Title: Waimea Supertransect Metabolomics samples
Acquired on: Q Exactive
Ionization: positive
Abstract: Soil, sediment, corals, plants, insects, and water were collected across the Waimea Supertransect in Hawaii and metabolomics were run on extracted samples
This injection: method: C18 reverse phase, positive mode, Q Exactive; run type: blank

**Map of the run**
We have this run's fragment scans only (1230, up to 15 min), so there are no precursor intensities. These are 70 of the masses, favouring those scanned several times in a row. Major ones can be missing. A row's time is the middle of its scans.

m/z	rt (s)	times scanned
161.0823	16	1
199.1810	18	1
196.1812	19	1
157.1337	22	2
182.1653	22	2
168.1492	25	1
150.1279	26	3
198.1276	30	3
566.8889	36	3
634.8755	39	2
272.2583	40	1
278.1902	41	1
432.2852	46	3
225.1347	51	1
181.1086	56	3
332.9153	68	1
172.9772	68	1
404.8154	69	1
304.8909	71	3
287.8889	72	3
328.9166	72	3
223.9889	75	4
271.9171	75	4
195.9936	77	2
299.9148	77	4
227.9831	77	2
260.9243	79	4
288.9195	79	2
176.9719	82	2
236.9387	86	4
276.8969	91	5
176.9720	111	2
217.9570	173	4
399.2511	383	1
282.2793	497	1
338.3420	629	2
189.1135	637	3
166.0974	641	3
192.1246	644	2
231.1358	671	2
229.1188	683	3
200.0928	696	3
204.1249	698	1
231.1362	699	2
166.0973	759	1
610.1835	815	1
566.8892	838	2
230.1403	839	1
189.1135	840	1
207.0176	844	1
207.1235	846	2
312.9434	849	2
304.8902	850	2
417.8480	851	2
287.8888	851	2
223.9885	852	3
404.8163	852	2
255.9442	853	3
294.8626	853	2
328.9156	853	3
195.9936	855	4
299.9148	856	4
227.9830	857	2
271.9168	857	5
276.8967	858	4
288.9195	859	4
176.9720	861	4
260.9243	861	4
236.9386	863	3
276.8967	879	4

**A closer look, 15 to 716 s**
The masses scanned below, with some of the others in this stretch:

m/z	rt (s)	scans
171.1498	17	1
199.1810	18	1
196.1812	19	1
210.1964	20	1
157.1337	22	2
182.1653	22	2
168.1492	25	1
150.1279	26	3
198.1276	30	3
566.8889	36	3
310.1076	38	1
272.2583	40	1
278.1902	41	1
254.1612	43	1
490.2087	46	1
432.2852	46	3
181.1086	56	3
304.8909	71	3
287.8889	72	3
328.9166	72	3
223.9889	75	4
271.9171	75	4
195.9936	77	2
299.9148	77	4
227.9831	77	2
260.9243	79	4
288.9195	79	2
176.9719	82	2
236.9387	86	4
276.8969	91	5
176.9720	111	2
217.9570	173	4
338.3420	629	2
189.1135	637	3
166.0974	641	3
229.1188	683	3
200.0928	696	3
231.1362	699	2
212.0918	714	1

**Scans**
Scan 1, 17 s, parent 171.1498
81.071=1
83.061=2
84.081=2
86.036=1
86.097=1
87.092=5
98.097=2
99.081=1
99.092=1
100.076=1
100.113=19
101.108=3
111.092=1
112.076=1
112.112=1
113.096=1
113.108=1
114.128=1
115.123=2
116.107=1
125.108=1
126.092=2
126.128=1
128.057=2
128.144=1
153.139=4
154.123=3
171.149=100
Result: Likely formula C9H18N2O ([M+H]+, ion C9H19N2O+).
Peak assignments:
  171.149 precursor
  154.123 C9H16NO+ loss of NH3
  153.139 C9H17N2+ loss of H2O
  128.144 C8H18N+ loss of HNCO
  126.128 C8H16N+ loss of CH3NO
  126.092 C7H12NO+ loss of C2H7N
  125.108 C7H13N2+ loss of C2H6O
  116.107 C6H14NO+ loss of C3H5N
  115.123 C6H15N2+ loss of C3H4O
  113.108 C6H13N2+ loss of C3H6O
  113.096 C7H13O+ loss of C2H6N2
  112.112 C7H14N+ loss of C2H5NO
  101.108 C5H13N2+ loss of C4H6O
  100.113 C6H14N+ loss of C3H5NO
  99.092 C5H11N2+ loss of C4H8O
  99.081 C6H11O+ loss of C3H8N2
  98.097 C6H12N+ loss of C3H7NO
  87.092 C4H11N2+ loss of C5H8O
  86.097 C5H12N+ loss of C4H7NO
  84.081 C5H10N+ loss of C4H9NO
  83.061 C4H7N2+ loss of C5H12O
Structure candidates for C9H18N2O [M+H]+, most likely first:
  27% 2-amino-N-cyclohexylpropanamide, CC(N)C(=O)NC1CCCCC1
  73% not listed

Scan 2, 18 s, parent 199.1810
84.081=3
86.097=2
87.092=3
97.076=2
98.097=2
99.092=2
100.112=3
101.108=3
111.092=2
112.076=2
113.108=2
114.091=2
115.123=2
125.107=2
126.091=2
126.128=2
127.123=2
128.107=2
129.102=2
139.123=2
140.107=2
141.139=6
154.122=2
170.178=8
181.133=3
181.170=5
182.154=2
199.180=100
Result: Ion formula probably C11H23N2O+. This spectrum alone may not be enough to confirm it.
Peak assignments:
  199.180 precursor
  182.154 C11H20NO+ loss of NH3
  181.170 C11H21N2+ loss of H2O
  154.122 C9H16NO+ loss of C2H7N
  141.139 C8H17N2+ loss of C3H6O
  140.107 C8H14NO+ loss of C3H9N
  139.123 C8H15N2+ loss of C3H8O
  129.102 C6H13N2O+ loss of C5H10
  128.107 C7H14NO+ loss of C4H9N
  127.123 C7H15N2+ loss of C4H8O
  126.128 C8H16N+ loss of C3H7NO
  126.091 C7H12NO+ loss of C4H11N
  125.107 C7H13N2+ loss of C4H10O
  115.123 C6H15N2+ loss of C5H8O
  114.091 C6H12NO+ loss of C5H11N
  113.108 C6H13N2+ loss of C5H10O
  112.076 C6H10NO+ loss of C5H13N
  111.092 C6H11N2+ loss of C5H12O
  101.108 C5H13N2+ loss of C6H10O
  100.112 C6H14N+ loss of C5H9NO
  99.092 C5H11N2+
  98.097 C6H12N+
  97.076 C5H9N2+
  87.092 C4H11N2+
  86.097 C5H12N+
  84.081 C5H10N+

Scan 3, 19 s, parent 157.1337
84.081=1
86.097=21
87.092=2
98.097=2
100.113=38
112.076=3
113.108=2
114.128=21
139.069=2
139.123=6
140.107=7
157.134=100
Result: Likely formula C8H16N2O ([M+H]+, ion C8H17N2O+).
Peak assignments:
  157.134 precursor
  140.107 C8H14NO+ loss of NH3
  139.123 C8H15N2+ loss of H2O
  114.128 C7H16N+ loss of HNCO
  113.108 C6H13N2+ loss of C2H4O
  112.076 C6H10NO+ loss of C2H7N
  100.113 C6H14N+ loss of C2H3NO
  98.097 C6H12N+ loss of C2H5NO
  87.092 C4H11N2+ loss of C4H6O
  86.097 C5H12N+ loss of C3H5NO

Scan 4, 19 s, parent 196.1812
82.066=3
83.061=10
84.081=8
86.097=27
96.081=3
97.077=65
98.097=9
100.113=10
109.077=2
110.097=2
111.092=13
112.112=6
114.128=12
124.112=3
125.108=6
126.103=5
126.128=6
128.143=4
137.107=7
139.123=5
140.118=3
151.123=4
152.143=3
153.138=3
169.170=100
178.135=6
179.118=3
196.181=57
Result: Likely formula C11H21N3 ([M+H]+, ion C11H22N3+).
Peak assignments:
  196.181 precursor
  169.170 C10H21N2+ loss of HCN
  151.123 C9H15N2+ loss of C2H7N
  139.123 C8H15N2+ loss of C3H7N
  137.107 C8H13N2+ loss of C3H9N
  126.128 C8H16N+ loss of C3H6N2
  126.103 C6H12N3+ loss of C5H10
  125.108 C7H13N2+ loss of C4H9N
  114.128 C7H16N+ loss of C4H6N2
  112.112 C7H14N+ loss of C4H8N2
  111.092 C6H11N2+ loss of C5H11N
  100.113 C6H14N+ loss of C5H8N2
  98.097 C6H12N+ loss of C5H10N2
  97.077 C5H9N2+ loss of C6H13N
  86.097 C5H12N+
  84.081 C5H10N+
  83.061 C4H7N2+

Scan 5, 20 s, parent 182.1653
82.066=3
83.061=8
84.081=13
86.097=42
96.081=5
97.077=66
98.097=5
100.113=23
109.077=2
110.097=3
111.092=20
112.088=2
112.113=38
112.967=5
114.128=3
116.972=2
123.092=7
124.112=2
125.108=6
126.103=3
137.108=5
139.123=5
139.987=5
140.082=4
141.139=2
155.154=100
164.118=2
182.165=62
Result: Likely formula C10H19N3 ([M+H]+, ion C10H20N3+).
Peak assignments:
  182.165 precursor
  155.154 C9H19N2+ loss of HCN
  139.123 C8H15N2+ loss of C2H5N
  137.108 C8H13N2+ loss of C2H7N
  125.108 C7H13N2+ loss of C3H7N
  123.092 C7H11N2+ loss of C3H9N
  112.113 C7H14N+ loss of C3H6N2
  111.092 C6H11N2+ loss of C4H9N
  100.113 C6H14N+ loss of C4H6N2
  98.097 C6H12N+ loss of C4H8N2
  97.077 C5H9N2+ loss of C5H11N
  96.081 C6H10N+ loss of C4H10N2
  86.097 C5H12N+ loss of C5H8N2
  84.081 C5H10N+ loss of C5H10N2
  83.061 C4H7N2+ loss of C6H13N

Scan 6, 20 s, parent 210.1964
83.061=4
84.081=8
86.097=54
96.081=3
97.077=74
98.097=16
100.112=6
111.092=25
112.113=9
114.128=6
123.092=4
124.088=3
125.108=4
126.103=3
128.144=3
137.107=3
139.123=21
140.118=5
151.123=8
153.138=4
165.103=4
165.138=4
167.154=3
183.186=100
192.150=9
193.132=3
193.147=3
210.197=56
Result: Ion formula probably C12H24N3+.
Peak assignments:
  210.197 precursor
  183.186 C11H23N2+ loss of HCN
  151.123 C9H15N2+ loss of C3H9N
  140.118 C7H14N3+ loss of C5H10
  139.123 C8H15N2+ loss of C4H9N
  125.108 C7H13N2+ loss of C5H11N
  123.092 C7H11N2+ loss of C5H13N
  114.128 C7H16N+ loss of C5H8N2
  112.113 C7H14N+ loss of C5H10N2
  111.092 C6H11N2+ loss of C6H13N
  100.112 C6H14N+
  98.097 C6H12N+
  97.077 C5H9N2+
  86.097 C5H12N+
  84.081 C5H10N+
  83.061 C4H7N2+

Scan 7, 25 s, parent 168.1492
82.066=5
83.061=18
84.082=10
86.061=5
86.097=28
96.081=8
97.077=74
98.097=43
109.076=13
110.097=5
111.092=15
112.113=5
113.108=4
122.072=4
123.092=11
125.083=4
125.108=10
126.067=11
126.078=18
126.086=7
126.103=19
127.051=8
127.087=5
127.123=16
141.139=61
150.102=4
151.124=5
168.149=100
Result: Likely formula C9H17N3 ([M+H]+, ion C9H18N3+).
Peak assignments:
  168.149 precursor
  151.124 C9H15N2+ loss of NH3
  141.139 C8H17N2+ loss of HCN
  127.123 C7H15N2+ loss of C2H3N
  126.103 C6H12N3+ loss of C3H6
  125.108 C7H13N2+ loss of C2H5N
  123.092 C7H11N2+ loss of C2H7N
  113.108 C6H13N2+ loss of C3H5N
  112.113 C7H14N+ loss of C2H4N2
  111.092 C6H11N2+ loss of C3H7N
  110.097 C7H12N+ loss of C2H6N2
  109.076 C6H9N2+ loss of C3H9N
  98.097 C6H12N+ loss of C3H6N2
  97.077 C5H9N2+ loss of C4H9N
  96.081 C6H10N+ loss of C3H8N2
  86.097 C5H12N+ loss of C4H6N2
  84.082 C5H10N+ loss of C4H8N2
  83.061 C4H7N2+ loss of C5H11N
  82.066 C5H8N+ loss of C4H10N2

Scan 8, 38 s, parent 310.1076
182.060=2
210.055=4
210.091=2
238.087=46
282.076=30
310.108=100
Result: Ion formula probably C18H16NO4+.
Peak assignments:
  310.108 precursor
  282.076 C16H12NO4+ loss of C2H4
  238.087 C15H12NO2+ loss of C3H4O2
  210.055 C13H8NO2+

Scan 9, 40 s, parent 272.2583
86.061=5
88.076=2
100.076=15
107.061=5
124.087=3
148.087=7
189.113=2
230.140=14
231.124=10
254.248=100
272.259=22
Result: Precursor loses H2O to 254.248. Tentative formulas, best first: C16H34NO2+ 0.88. Top candidate: [M+H]+ of C16H33NO2. Under C16H34NO2+: fragment formulas: 254.248 C16H32NO+, 100.076 C5H10NO+, 86.061 C4H8NO+. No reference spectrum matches.

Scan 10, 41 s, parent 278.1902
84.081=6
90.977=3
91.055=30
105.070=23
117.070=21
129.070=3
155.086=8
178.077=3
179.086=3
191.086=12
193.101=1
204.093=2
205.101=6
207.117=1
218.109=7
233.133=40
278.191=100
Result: [M+H]+, C20H23N, CN(C)CCC=C1c2ccccc2CCc2ccccc21, Amitriptyline [level 2].
Peak assignments:
  278.191 precursor
  233.133 C18H17+ loss of C2H7N
  207.117 C16H15+ (*C=C1c2ccccc2CCc2ccccc21)
  205.101 C16H13+ (*C=C1c2ccccc2CCc2ccccc21)
  193.101 C15H13+ loss of C5H11N
  191.086 C15H11+ loss of C5H13N
  179.086 C14H11+ loss of C6H13N
  155.086 C12H11+
  129.070 C10H9+
  117.070 C9H9+
  105.070 C8H9+
  91.055 C7H7+ benzyl/tropylium
  84.081 C5H10N+

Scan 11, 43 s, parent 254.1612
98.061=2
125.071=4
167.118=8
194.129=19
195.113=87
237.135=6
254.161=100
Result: [M+H]+ of C11H19N5O2; a weak lead is Verpacamide A, NC(N)=NCCCC1NC(=O)C2CCCN2C1=O or something close to it.
Peak assignments:
  254.161 precursor
  237.135 C11H17N4O2+ loss of NH3
  195.113 C10H15N2O2+ loss of CH5N3
  194.129 C10H16N3O+ loss of CH4N2O
  167.118 C9H15N2O+ loss of C2H5N3O
  125.071 C6H9N2O+

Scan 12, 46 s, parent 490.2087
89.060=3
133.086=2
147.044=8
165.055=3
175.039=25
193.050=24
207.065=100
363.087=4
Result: Ion formula probably C25H32NO9+.
Peak assignments:
  207.065 C11H11O4+
  193.050 C10H9O4+
  175.039 C10H7O3+
  147.044 C9H7O2+

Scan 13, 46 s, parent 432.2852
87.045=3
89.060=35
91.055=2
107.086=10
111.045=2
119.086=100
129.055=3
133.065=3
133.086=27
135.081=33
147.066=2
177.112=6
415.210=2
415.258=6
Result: Likely Nonaethylene glycol, OCCOCCOCCOCCOCCOCCOCCOCCOCCO (C18H38O10, [M+NH4]+).
Peak assignments:
  415.258 C18H39O10+ loss of NH3
  177.112 C8H17O4+ (*CCOCCOCCOCCO)
  135.081 C9H11O+
  133.086 C6H13O3+ (*CCOCCOCCO)
  119.086 C9H11+
  107.086 C8H11+
  89.060 C4H9O2+ (*CCOCCO)
Structure candidates for C18H38O10 [M+NH4]+, most likely first:
  88% Nonaethylene glycol, OCCOCCOCCOCCOCCOCCOCCOCCOCCO
  12% not listed

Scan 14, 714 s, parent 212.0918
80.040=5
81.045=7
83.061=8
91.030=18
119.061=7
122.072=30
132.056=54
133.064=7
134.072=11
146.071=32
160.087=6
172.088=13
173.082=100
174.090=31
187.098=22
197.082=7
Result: Composition C9H11N5Na+; not identified further. This ion alone may not settle the call.
Peak assignments:
  173.082 C9H9N4+ loss of H2NNa
  134.072 C7H8N3+ loss of C2H3N2Na
  132.056 C7H6N3+ loss of C2H5N2Na
  122.072 C6H8N3+ loss of C3H3N2Na
  119.061 C7H7N2+ loss of C2H4N3Na
  91.030 C5H3N2+
  83.061 C4H7N2+
  81.045 C4H5N2+

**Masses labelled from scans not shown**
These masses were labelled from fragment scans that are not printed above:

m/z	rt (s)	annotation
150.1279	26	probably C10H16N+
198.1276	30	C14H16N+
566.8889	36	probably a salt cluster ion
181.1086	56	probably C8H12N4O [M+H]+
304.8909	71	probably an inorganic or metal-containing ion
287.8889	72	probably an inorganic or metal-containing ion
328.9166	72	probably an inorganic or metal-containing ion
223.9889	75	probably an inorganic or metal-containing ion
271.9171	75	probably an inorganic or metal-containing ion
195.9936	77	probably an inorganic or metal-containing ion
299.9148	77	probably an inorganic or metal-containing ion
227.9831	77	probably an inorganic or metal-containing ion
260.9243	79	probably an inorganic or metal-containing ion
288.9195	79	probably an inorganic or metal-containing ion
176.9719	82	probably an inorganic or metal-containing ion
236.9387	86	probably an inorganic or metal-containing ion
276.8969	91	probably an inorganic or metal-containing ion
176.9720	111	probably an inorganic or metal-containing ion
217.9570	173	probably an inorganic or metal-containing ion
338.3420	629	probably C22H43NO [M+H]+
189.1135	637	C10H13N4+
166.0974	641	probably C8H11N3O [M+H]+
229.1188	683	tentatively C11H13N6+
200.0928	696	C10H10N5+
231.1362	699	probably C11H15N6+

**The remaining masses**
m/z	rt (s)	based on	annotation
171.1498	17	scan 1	probably C9H18N2O [M+H]+
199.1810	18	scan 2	tentatively C11H23N2O+
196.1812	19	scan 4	probably C11H21N3 [M+H]+
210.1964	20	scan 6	tentatively C12H24N3+
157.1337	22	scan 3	probably C8H16N2O [M+H]+
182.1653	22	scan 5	probably C10H19N3 [M+H]+
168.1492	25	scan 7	probably C9H17N3 [M+H]+
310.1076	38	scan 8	tentatively C18H16NO4+
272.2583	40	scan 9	unassigned
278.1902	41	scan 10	putatively Amitriptyline, C20H23N [M+H]+
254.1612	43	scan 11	tentatively Verpacamide A or an isomer, C11H19N5O2 [M+H]+
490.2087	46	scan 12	tentatively C25H32NO9+
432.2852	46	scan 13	likely Nonaethylene glycol, C18H38O10 [M+NH4]+, usually a lab contaminant
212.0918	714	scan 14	probably C9H11N5Na+